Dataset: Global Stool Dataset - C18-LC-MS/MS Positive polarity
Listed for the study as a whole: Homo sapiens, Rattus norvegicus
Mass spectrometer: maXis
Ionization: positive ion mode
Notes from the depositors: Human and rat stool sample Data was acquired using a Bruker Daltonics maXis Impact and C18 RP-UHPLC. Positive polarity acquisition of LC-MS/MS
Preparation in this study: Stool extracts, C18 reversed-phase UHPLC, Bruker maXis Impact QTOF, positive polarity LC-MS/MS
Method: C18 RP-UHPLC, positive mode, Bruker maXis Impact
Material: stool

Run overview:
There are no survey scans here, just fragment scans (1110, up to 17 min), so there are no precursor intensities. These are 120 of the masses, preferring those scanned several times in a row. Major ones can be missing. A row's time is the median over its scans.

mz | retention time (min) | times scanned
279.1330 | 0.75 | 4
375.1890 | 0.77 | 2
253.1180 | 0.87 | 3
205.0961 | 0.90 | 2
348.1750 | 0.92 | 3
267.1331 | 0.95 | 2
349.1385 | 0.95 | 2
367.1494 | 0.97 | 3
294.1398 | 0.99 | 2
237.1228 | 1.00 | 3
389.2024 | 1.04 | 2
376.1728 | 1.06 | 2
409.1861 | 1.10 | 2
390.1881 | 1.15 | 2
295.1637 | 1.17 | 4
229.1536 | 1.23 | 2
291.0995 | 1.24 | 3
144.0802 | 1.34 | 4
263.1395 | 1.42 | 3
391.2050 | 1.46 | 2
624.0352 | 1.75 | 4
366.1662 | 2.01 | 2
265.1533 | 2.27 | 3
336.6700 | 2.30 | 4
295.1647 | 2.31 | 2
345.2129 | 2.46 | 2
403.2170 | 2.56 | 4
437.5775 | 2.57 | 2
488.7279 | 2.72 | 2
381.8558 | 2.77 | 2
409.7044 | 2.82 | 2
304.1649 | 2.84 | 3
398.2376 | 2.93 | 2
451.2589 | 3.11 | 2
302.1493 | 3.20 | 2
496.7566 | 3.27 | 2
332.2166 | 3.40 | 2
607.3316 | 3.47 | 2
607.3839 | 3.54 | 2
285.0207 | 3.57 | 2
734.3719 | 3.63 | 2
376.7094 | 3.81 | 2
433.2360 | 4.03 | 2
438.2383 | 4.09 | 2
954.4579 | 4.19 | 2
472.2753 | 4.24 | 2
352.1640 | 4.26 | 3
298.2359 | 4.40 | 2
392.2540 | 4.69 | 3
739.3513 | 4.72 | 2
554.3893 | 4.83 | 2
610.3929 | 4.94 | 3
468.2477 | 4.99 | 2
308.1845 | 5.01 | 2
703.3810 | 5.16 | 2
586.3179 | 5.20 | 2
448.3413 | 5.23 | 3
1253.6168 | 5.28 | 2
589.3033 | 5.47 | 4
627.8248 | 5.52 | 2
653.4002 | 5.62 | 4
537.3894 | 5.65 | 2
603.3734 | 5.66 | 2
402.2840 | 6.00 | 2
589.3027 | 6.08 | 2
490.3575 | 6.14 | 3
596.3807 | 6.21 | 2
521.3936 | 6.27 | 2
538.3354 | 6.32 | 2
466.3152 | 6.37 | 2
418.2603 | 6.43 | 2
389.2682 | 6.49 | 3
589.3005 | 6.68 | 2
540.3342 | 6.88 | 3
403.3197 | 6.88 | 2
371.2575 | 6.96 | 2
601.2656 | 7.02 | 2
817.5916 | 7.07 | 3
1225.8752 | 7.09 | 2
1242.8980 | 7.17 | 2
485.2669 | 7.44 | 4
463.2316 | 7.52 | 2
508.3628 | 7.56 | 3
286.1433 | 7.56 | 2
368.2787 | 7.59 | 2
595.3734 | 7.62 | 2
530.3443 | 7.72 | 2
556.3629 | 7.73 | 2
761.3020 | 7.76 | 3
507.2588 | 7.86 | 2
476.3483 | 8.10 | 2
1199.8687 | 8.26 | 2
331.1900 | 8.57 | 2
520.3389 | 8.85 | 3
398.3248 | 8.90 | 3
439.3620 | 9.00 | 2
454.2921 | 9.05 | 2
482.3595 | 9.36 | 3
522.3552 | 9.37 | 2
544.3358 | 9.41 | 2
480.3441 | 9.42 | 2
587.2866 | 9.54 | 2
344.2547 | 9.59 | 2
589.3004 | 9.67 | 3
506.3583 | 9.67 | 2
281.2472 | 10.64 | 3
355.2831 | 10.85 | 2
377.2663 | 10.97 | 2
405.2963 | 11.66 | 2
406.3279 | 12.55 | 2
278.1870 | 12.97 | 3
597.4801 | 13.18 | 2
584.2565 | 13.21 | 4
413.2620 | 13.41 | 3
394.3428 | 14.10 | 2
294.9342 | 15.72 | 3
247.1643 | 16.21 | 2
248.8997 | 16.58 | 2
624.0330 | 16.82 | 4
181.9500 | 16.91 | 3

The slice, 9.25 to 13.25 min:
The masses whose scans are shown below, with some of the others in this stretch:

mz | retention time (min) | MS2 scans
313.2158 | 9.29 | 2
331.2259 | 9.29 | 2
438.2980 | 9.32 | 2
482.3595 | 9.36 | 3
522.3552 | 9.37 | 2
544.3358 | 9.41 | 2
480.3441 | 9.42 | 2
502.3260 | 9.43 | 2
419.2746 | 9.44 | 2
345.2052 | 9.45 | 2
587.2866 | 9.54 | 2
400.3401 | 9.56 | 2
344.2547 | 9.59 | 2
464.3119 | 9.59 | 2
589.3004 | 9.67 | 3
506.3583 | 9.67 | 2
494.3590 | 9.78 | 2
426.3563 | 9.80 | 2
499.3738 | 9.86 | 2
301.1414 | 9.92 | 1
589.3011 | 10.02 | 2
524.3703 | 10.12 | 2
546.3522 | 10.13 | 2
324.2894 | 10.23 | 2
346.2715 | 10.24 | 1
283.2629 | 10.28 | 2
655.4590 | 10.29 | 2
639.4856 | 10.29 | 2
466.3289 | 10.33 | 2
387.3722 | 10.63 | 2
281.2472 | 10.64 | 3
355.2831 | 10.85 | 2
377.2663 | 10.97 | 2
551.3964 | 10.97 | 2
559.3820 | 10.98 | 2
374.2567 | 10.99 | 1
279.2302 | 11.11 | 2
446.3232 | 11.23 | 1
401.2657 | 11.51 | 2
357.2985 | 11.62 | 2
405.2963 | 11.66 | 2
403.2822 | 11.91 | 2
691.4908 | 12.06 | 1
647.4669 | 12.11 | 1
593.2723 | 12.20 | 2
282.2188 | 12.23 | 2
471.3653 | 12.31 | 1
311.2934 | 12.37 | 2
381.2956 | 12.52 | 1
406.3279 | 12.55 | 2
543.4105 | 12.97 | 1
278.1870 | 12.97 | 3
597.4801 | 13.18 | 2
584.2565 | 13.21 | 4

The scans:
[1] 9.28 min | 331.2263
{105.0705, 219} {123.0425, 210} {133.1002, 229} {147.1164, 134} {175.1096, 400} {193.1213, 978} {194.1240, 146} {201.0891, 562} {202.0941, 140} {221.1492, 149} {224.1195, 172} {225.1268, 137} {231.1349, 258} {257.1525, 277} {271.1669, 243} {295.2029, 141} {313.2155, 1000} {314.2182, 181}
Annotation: [M+H]+ of C21H30O3; a weak lead is 11-Hydroxy-THC, CCCCCc1cc(O)c2c(c1)OC(C)(C)C1CCC(CO)=CC21 or something close to it. (p = 0.67).
Ranked candidates for C21H30O3 [M+H]+: 11-Hydroxy-THC, CCCCCc1cc(O)c2c(c1)OC(C)(C)C1CCC(CO)=CC21, p=36%; 7-Hydroxycannabidiol, C=C(C)C1CCC(CO)=CC1c1c(O)cc(CCCCC)cc1O, p=18%; 8-Hydroxy-delta-9-THC, CCCCCc1cc(O)c2c(c1)OC(C)(C)C1CC(O)C(C)=CC21, p=11%; 6beta-hydroxycannabidiol, C=C(C)C1CC(O)C(C)=CC1c1c(O)cc(CCCCC)cc1O, p=9%; CCCCCc1cc(O)c2c(c1)OC(C)(C)C1CC=C(C)C(O)C21, p=4%; none of these, p=22%
Peak assignments: 313.2155 C21H29O2+ loss of H2O; 295.2029 C21H27O+ loss of 2 H2O; 271.1669 C18H23O2+ loss of C3H8O; 257.1525 C17H21O2+ loss of C4H10O; 201.0891 C13H13O2+ loss of C8H18O; 193.1213 C12H17O2+ loss of C9H14O; 175.1096 C12H15O+ loss of C9H16O2; 147.1164 C11H15+ loss of C10H16O3; 133.1002 C10H13+ loss of C11H18O3; 123.0425 C7H7O2+

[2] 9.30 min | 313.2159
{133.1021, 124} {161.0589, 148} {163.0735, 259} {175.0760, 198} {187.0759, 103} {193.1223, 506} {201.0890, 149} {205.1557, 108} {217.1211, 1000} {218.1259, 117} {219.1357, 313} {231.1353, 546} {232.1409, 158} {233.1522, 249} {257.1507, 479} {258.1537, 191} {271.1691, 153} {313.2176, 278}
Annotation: Comes out with scan 1, and the two masses fit one molecule, C21H30O3, as [M+H]+ there and [M+H-H2O]+ here. That would make the ion C21H29O2+.
Ranked candidates for C21H30O3 [M+H-H2O]+: 11-Hydroxy-THC, CCCCCc1cc(O)c2c(c1)OC(C)(C)C1CCC(CO)=CC21, p=31%; 7-Hydroxycannabidiol, C=C(C)C1CCC(CO)=CC1c1c(O)cc(CCCCC)cc1O, p=14%; Cannabielsoin, C=C(C)C1CCC(C)(O)C2Oc3cc(CCCCC)cc(O)c3C12, p=12%; 6beta-hydroxycannabidiol, C=C(C)C1CC(O)C(C)=CC1c1c(O)cc(CCCCC)cc1O, p=9%; CCCCCc1cc(O)c2c(c1)OC(C)(CC(O)C=C(C)C)C=C2, p=6%; none of these, p=28%
Peak assignments: 313.2176 precursor; 271.1691 C18H23O2+ loss of C3H6; 257.1507 C17H21O2+ loss of C4H8; 233.1522 C15H21O2+ loss of C6H8; 231.1353 C15H19O2+ loss of C6H10; 219.1357 C14H19O2+ loss of C7H10; 217.1211 C14H17O2+ loss of C7H12; 201.0890 C13H13O2+ loss of C8H16; 193.1223 C12H17O2+ loss of C9H12; 163.0735 C10H11O2+ loss of C11H18; 161.0589 C10H9O2+ loss of C11H20

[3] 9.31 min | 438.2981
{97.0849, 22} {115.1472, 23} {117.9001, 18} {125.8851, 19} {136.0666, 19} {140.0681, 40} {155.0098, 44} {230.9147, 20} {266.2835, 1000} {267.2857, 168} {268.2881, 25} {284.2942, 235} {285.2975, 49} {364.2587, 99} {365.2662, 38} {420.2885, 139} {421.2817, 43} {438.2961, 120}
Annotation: C21H45NO6P+; most likely C21H44NO6P as [M+H]+. No structure assigned. (p = 0.94). Likely class: Glycerophospholipids.
Peak assignments: 438.2961 precursor; 364.2587 C18H39NO4P+ loss of C3H6O2; 284.2942 C18H38NO+ loss of C3H7O5P; 266.2835 C18H36N+ loss of C3H9O6P; 155.0098 C3H8O5P+

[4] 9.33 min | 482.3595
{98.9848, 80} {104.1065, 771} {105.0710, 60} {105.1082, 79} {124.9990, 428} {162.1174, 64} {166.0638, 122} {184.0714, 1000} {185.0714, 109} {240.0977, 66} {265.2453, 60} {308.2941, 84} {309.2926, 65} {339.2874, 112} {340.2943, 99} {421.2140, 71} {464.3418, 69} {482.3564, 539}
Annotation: Likely the lipid LPC O-16:0 (C24H52NO6P, [M+H]+). (p = 0.71).
Peak assignments: 482.3564 precursor; 339.2874 C21H39O3+; 240.0977 C8H19NO5P+; 184.0714 C5H15NO4P+; 124.9990 C2H6O4P+; 104.1065 C5H14NO+

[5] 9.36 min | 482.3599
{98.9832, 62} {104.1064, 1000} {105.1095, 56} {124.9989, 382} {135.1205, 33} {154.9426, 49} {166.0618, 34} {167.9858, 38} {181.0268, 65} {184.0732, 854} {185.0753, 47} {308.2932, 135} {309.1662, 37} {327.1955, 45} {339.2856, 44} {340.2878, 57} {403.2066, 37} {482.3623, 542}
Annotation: [M+H]+ of C24H52NO6P. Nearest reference: LPC O-16:0; the fit is partial. Belongs to ether lysophosphatidylcholine.
Peak assignments: 482.3623 precursor; 184.0732 C5H15NO4P+; 124.9989 C2H6O4P+; 104.1064 C5H14NO+

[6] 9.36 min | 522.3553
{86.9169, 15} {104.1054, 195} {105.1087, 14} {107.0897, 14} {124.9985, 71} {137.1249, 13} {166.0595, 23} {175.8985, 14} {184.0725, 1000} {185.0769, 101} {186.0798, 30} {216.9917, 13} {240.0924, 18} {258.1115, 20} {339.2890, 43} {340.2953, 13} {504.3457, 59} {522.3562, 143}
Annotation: Level 3: LPC 18:1 | C26H52NO7P | [M+H]+. The chain is known only by its carbons and double bonds.
Peak assignments: 522.3562 precursor; 339.2890 C21H39O3+ loss of C5H14NO4P; 184.0725 C5H15NO4P+; 124.9985 C2H6O4P+; 104.1054 C5H14NO+

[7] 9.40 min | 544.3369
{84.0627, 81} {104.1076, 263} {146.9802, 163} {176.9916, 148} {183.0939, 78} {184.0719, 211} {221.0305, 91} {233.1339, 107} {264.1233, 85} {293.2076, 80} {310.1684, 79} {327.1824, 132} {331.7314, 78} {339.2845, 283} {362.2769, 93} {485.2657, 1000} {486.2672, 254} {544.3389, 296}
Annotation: Comes out with scan 6, and together they fit one molecule, C26H52NO7P, as [M+H]+ there and [M+Na]+ here. The ion is then C26H52NNaO7P+.

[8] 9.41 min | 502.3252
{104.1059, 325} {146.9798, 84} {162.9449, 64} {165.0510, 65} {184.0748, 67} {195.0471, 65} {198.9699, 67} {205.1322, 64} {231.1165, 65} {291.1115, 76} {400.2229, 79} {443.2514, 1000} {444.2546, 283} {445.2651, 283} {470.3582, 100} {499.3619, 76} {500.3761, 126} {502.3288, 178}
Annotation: Tentatively the lipid LPC O-16:1 (C24H50NO6P, [M+Na]+). (p = 0.60).
Peak assignments: 502.3288 precursor; 445.2651 C21H43NaO6P+ loss of C3H7N; 443.2514 C21H41NaO6P+ loss of C3H9N; 146.9798 C2H5NaO4P+; 104.1059 C5H14NO+

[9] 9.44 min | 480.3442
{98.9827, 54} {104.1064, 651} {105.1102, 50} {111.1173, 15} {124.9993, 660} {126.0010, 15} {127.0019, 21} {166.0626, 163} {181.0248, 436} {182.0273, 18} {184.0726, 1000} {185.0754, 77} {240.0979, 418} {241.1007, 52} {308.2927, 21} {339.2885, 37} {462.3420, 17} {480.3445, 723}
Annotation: Comes out with scan 8, and the two masses fit one molecule, C24H50NO6P, as [M+Na]+ there and [M+H]+ here. That would make the ion C24H51NO6P+.
Peak assignments: 480.3445 precursor; 240.0979 C8H19NO5P+; 184.0726 C5H15NO4P+; 181.0248 C5H10O5P+; 166.0626 C5H13NO3P+; 124.9993 C2H6O4P+; 104.1064 C5H14NO+; 98.9827 H4O4P+

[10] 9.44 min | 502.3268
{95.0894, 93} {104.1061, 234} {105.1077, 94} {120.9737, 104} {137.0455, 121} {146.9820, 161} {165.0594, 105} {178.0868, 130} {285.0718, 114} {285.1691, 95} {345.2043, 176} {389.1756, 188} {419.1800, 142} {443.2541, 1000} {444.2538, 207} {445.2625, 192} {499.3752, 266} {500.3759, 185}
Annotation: Ion formula C24H50NNaO6P+; adduct and structure open. This scan alone may not settle the call.

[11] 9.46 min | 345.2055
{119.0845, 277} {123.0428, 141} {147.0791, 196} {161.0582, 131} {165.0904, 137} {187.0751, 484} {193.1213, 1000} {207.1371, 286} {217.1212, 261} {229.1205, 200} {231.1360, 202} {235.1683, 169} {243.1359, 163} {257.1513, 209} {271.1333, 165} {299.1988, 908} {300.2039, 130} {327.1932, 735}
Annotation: Level 3: C21H28O4 | [M+H]+ | 11-Nor-9-carboxy-.DELTA.9-THC or isomer | CCCCCc1cc(O)c2c(c1)OC(C)(C)C1CCC(C(=O)O)=CC21.
Peak assignments: 327.1932 C21H27O3+ loss of H2O; 299.1988 C20H27O2+ loss of CH2O2; 257.1513 C17H21O2+ loss of C4H8O2; 231.1360 C15H19O2+ loss of C6H10O2; 229.1205 C15H17O2+ loss of C6H12O2; 217.1212 C14H17O2+ loss of C7H12O2; 193.1213 C12H17O2+ loss of C9H12O2; 187.0751 C12H11O2+ loss of C9H18O2; 165.0904 C10H13O2+ loss of C11H16O2; 147.0791 C10H11O+ loss of C11H18O3; 123.0428 C7H7O2+; 119.0845 C9H11+

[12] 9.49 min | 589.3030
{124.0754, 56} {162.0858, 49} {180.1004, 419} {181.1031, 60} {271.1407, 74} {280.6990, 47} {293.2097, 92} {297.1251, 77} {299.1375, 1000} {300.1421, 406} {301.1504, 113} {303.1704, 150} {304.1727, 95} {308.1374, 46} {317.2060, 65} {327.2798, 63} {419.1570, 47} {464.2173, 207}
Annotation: [M+H]+ of C33H40N4O6; a weak lead is C=CC1=C(C)C(Cc2[nH]c(Cc3[nH]c(C=C4NC(=O)C(C)=C4CC)c(C)c3CCC(=O)O)c(CCC(=O)O)c2C)NC1=O or something close to it. (p = 0.50). Likely class: Tetrapyrroles and derivatives.
Peak assignments: 419.1570 C24H23N2O5+ loss of C9H18N2O; 327.2798 C22H35N2+; 317.2060 C15H29N2O5+; 308.1374 C18H18N3O2+; 304.1727 C14H26NO6+; 303.1704 C17H23N2O3+; 299.1375 C17H19N2O3+; 297.1251 C22H17O+; 293.2097 C18H29O3+; 180.1004 C10H14NO2+; 162.0858 C5H12N3O3+; 124.0754 C7H10NO+

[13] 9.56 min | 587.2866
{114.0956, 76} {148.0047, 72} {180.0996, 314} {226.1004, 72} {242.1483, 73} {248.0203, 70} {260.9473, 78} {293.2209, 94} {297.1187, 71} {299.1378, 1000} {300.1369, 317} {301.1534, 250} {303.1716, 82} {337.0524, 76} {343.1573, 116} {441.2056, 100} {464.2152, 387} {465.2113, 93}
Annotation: Ion formula probably C33H39N4O6+. (p = 0.53). Likely class: Tetrapyrroles and derivatives.
Peak assignments: 465.2113 C25H29N4O5+ loss of C8H10O; 464.2152 C26H30N3O5+ loss of C7H9NO; 343.1573 C14H23N4O6+; 303.1716 C22H23O+; 301.1534 C17H21N2O3+; 300.1369 C21H18NO+; 299.1378 C17H19N2O3+; 297.1187 C12H17N4O5+; 293.2209 C17H29N2O2+; 242.1483 C11H20N3O3+; 180.0996 C8H12N4O+•

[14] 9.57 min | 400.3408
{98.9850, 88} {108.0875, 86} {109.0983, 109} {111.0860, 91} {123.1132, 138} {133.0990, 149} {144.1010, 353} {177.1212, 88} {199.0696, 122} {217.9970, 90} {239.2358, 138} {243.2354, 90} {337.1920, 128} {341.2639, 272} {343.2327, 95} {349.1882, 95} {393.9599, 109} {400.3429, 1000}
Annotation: Ion formula C23H46NO4+; adduct and structure open.

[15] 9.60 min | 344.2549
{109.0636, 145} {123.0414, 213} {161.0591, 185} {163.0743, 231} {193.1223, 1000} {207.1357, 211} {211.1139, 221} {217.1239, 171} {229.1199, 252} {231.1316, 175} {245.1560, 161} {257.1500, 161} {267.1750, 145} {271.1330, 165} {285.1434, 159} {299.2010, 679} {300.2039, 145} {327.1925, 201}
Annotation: Ion formula C20H35NNaO2+; adduct and structure open. Another ion of the same compound would help confirm this.

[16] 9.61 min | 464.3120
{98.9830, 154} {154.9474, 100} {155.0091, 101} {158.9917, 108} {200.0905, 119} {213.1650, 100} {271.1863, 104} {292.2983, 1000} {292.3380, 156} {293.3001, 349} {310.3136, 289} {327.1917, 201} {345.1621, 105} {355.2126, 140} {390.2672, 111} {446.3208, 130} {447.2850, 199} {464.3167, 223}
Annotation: Ion formula probably C23H47NO6P+. (p = 0.56).
Peak assignments: 447.2850 C23H44O6P+ loss of NH3; 327.1917 C14H32O6P+ loss of C9H15N; 292.2983 C20H38N+ loss of C3H9O6P; 155.0091 C3H8O5P+; 98.9830 H4O4P+

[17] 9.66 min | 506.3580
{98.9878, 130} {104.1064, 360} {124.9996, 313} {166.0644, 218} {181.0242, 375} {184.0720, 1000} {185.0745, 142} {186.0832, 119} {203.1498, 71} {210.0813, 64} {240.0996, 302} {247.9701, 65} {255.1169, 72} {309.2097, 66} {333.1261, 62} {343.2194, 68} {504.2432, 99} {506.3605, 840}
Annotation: C26H53NO6P+; most likely C26H52NO6P as [M+H]+. No structure assigned. (p = 0.96). Likely class: Glycerophospholipids.
Peak assignments: 506.3605 precursor; 184.0720 C5H15NO4P+; 181.0242 C5H10O5P+; 166.0644 C12H8N+; 124.9996 C2H6O4P+; 104.1064 C5H14NO+

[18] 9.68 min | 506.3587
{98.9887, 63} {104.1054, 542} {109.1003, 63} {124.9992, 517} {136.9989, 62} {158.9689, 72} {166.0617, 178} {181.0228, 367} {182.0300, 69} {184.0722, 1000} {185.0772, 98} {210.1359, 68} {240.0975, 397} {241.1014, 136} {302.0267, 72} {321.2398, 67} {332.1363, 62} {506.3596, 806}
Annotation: Likely the lipid LPC O-18:2 (C26H52NO6P, [M+H]+). (p = 0.88).
Peak assignments: 506.3596 precursor; 240.0975 C8H19NO5P+; 184.0722 C5H15NO4P+; 166.0617 C5H13NO3P+; 136.9989 C3H6O4P+; 124.9992 C2H6O4P+; 109.1003 C8H13+; 104.1054 C5H14NO+

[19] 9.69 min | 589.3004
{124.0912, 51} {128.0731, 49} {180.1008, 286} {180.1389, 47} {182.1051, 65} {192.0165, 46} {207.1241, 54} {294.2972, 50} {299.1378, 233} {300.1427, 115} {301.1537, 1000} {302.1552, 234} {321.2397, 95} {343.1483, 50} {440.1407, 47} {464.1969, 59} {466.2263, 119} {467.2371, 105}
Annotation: Ion formula probably C33H41N4O6+. (p = 0.52).
Ranked candidates for C33H40N4O6 [M+H]+: CCC1=C(C)C(=Cc2[nH]c(Cc3[nH]c(C=C4NC(=O)C(C)=C4CC)c(C)c3CCC(=O)O)c(CCC(=O)O)c2C)NC1=O, p=39%; none of these, p=61%
Peak assignments: 467.2371 C28H35O6+ loss of C5H6N4; 321.2397 C20H33O3+; 301.1537 C17H21N2O3+; 299.1378 C17H19N2O3+; 180.1008 C10H14NO2+

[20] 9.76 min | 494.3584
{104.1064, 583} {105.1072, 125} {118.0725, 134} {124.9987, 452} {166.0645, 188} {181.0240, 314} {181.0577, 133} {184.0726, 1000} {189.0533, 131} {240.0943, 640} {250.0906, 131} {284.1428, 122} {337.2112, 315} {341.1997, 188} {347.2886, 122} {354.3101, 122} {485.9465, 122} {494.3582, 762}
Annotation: Likely the lipid LPC O-17:1 (C25H52NO6P, [M+H]+).

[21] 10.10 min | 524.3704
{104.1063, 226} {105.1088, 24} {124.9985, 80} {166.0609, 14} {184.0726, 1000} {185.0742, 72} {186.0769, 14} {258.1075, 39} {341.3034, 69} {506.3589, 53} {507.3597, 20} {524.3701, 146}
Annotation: [M+H]+ of LPC 18:0, C26H54NO7P (rule-based lipid annotation).
Peak assignments: 524.3701 precursor; 506.3589 C26H53NO6P+ loss of H2O; 341.3034 C21H41O3+ loss of C5H14NO4P; 184.0726 C5H15NO4P+; 124.9985 C2H6O4P+; 104.1063 C5H14NO+

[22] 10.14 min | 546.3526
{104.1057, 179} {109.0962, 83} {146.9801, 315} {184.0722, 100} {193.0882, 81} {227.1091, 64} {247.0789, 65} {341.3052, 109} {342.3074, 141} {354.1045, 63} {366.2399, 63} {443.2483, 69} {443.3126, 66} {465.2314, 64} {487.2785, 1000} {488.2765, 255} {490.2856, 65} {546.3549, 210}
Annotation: Appears at about the same time as scan 21, and together they fit one molecule, C26H54NO7P, as [M+H]+ there and [M+Na]+ here. That would make the ion C26H54NNaO7P+.
Peak assignments: 546.3549 precursor; 490.2856 C22H46NNaO7P+ loss of C4H8; 487.2785 C23H45NaO7P+ loss of C3H9N; 443.2483 C21H41NaO6P+ loss of C5H13NO; 366.2399 C17H37NO5P+ loss of C9H17NaO2; 146.9801 C2H5NaO4P+; 104.1057 C5H14NO+

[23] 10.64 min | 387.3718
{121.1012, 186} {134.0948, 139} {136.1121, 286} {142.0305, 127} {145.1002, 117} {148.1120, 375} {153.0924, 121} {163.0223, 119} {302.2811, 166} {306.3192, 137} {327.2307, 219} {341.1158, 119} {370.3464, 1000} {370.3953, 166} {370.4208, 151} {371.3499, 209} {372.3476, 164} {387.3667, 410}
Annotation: Ion formula probably C26H47N2+. This scan alone may not settle the call.

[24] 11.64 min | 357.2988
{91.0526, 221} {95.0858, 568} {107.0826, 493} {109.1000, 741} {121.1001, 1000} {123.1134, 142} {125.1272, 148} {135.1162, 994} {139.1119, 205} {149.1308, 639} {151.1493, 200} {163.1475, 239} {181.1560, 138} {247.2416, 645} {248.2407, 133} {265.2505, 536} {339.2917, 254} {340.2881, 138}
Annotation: C21H41O4+; most likely C21H40O4 as [M+H]+. No structure assigned. (p = 0.93). Likely class: Glycerolipids.
Peak assignments: 265.2505 C18H33O+ loss of C3H8O3; 247.2416 C18H31+; 163.1475 C12H19+; 149.1308 C11H17+; 139.1119 C9H15O+; 135.1162 C10H15+; 121.1001 C9H13+; 109.1000 C8H13+; 95.0858 C7H11+

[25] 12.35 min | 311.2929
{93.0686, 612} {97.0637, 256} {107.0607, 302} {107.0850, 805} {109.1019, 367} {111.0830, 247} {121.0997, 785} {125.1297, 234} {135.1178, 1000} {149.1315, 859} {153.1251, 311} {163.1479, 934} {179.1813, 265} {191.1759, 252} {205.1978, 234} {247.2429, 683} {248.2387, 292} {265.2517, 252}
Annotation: Ion formula C20H39O2+; adduct and structure open.

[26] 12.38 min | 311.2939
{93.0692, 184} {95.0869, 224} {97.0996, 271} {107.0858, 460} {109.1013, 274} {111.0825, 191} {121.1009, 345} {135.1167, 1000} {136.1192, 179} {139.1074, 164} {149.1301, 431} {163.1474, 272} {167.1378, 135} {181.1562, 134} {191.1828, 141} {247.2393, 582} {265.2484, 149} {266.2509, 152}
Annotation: Ion formula C20H39O2+; adduct and structure open. (p = 0.99).
Peak assignments: 247.2393 C18H31+; 163.1474 C12H19+; 135.1167 C10H15+; 121.1009 C9H13+; 109.1013 C8H13+; 107.0858 C8H11+; 97.0996 C7H13+; 93.0692 C7H9+

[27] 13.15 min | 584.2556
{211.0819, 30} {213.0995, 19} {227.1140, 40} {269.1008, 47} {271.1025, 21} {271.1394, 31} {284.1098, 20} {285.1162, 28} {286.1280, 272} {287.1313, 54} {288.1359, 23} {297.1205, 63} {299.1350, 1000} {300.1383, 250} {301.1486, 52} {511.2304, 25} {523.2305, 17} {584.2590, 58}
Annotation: Candidate ion formulas, none certain: C24H42NO15+ 0.39.

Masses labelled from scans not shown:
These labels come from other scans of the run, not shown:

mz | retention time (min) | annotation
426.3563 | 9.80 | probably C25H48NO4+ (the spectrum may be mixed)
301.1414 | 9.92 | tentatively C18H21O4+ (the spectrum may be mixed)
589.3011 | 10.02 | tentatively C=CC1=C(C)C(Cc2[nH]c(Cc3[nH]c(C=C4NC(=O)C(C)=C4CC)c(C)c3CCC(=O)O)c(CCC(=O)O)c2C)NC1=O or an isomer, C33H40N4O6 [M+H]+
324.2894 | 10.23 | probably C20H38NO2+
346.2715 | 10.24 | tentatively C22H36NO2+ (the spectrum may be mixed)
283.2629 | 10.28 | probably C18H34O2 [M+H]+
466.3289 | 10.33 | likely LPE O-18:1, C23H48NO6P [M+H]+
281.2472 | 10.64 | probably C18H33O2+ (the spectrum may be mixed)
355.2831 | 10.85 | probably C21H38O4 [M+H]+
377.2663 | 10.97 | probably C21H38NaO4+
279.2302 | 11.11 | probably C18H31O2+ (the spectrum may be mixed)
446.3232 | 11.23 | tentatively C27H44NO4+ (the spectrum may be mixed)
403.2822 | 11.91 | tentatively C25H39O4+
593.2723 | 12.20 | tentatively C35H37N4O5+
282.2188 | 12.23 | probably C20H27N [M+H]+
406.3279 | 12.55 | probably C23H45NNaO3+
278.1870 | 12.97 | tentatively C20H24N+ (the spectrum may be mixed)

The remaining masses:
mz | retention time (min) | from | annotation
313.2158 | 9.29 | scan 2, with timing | probably [M+H-H2O]+ of the molecule that gives 331.2259 (tentatively 11-Hydroxy-THC or an isomer)
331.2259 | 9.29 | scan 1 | tentatively 11-Hydroxy-THC or an isomer, C21H30O3 [M+H]+
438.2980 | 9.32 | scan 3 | probably C21H44NO6P [M+H]+
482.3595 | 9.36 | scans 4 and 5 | likely LPC O-16:0, C24H52NO6P [M+H]+
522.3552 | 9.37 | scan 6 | LPC 18:1, C26H52NO7P [M+H]+
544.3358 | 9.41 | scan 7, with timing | probably [M+Na]+ of the molecule that gives 522.3552 (LPC 18:1)
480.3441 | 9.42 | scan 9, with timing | probably [M+H]+ of the molecule that gives 502.3260 (tentatively LPC O-16:1)
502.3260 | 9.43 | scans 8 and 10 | tentatively LPC O-16:1, C24H50NO6P [M+Na]+
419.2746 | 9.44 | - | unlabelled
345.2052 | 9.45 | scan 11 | tentatively 11-Nor-9-carboxy-.DELTA.9-THC or an isomer, C21H28O4 [M+H]+
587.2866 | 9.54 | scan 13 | tentatively C33H39N4O6+
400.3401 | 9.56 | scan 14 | probably C23H46NO4+
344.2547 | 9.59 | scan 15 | probably C20H35NNaO2+
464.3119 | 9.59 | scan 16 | tentatively C23H47NO6P+
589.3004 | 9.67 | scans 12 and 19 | tentatively C=CC1=C(C)C(Cc2[nH]c(Cc3[nH]c(C=C4NC(=O)C(C)=C4CC)c(C)c3CCC(=O)O)c(CCC(=O)O)c2C)NC1=O or an isomer, C33H40N4O6 [M+H]+
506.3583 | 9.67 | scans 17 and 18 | likely LPC O-18:2, C26H52NO6P [M+H]+
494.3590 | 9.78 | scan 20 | likely LPC O-17:1, C25H52NO6P [M+H]+
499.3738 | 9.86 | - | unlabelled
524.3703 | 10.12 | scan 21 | LPC 18:0, C26H54NO7P [M+H]+
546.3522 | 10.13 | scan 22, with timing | probably [M+Na]+ of the molecule that gives 524.3703 (LPC 18:0)
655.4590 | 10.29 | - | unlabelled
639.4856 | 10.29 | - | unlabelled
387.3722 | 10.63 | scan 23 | tentatively C26H47N2+
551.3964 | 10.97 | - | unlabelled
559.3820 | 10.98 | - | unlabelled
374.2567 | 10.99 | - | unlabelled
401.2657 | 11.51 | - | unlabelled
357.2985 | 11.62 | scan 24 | probably C21H40O4 [M+H]+
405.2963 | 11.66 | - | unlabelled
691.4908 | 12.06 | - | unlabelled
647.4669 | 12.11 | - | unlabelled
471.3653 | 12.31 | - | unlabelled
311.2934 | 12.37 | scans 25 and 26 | probably C20H39O2+
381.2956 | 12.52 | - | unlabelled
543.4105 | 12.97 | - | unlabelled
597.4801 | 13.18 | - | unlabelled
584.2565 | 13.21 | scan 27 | unlabelled

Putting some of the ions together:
- At 9.29 min, 2 masses probably come from one molecule, tentatively 11-Hydroxy-THC or an isomer (C21H30O3): 331.2259 [M+H]+ and 313.2158 [M+H-H2O]+.
- At 9.37 min, 2 masses probably come from one molecule, LPC 18:1 (C26H52NO7P): 522.3552 [M+H]+ and 544.3358 [M+Na]+.
- At 9.43 min, 2 masses probably come from one molecule, tentatively LPC O-16:1 (C24H50NO6P): 502.3260 [M+Na]+ and 480.3441 [M+H]+.
- At 10.12 min, 2 masses probably come from one molecule, LPC 18:0 (C26H54NO7P): 524.3703 [M+H]+ and 546.3522 [M+Na]+.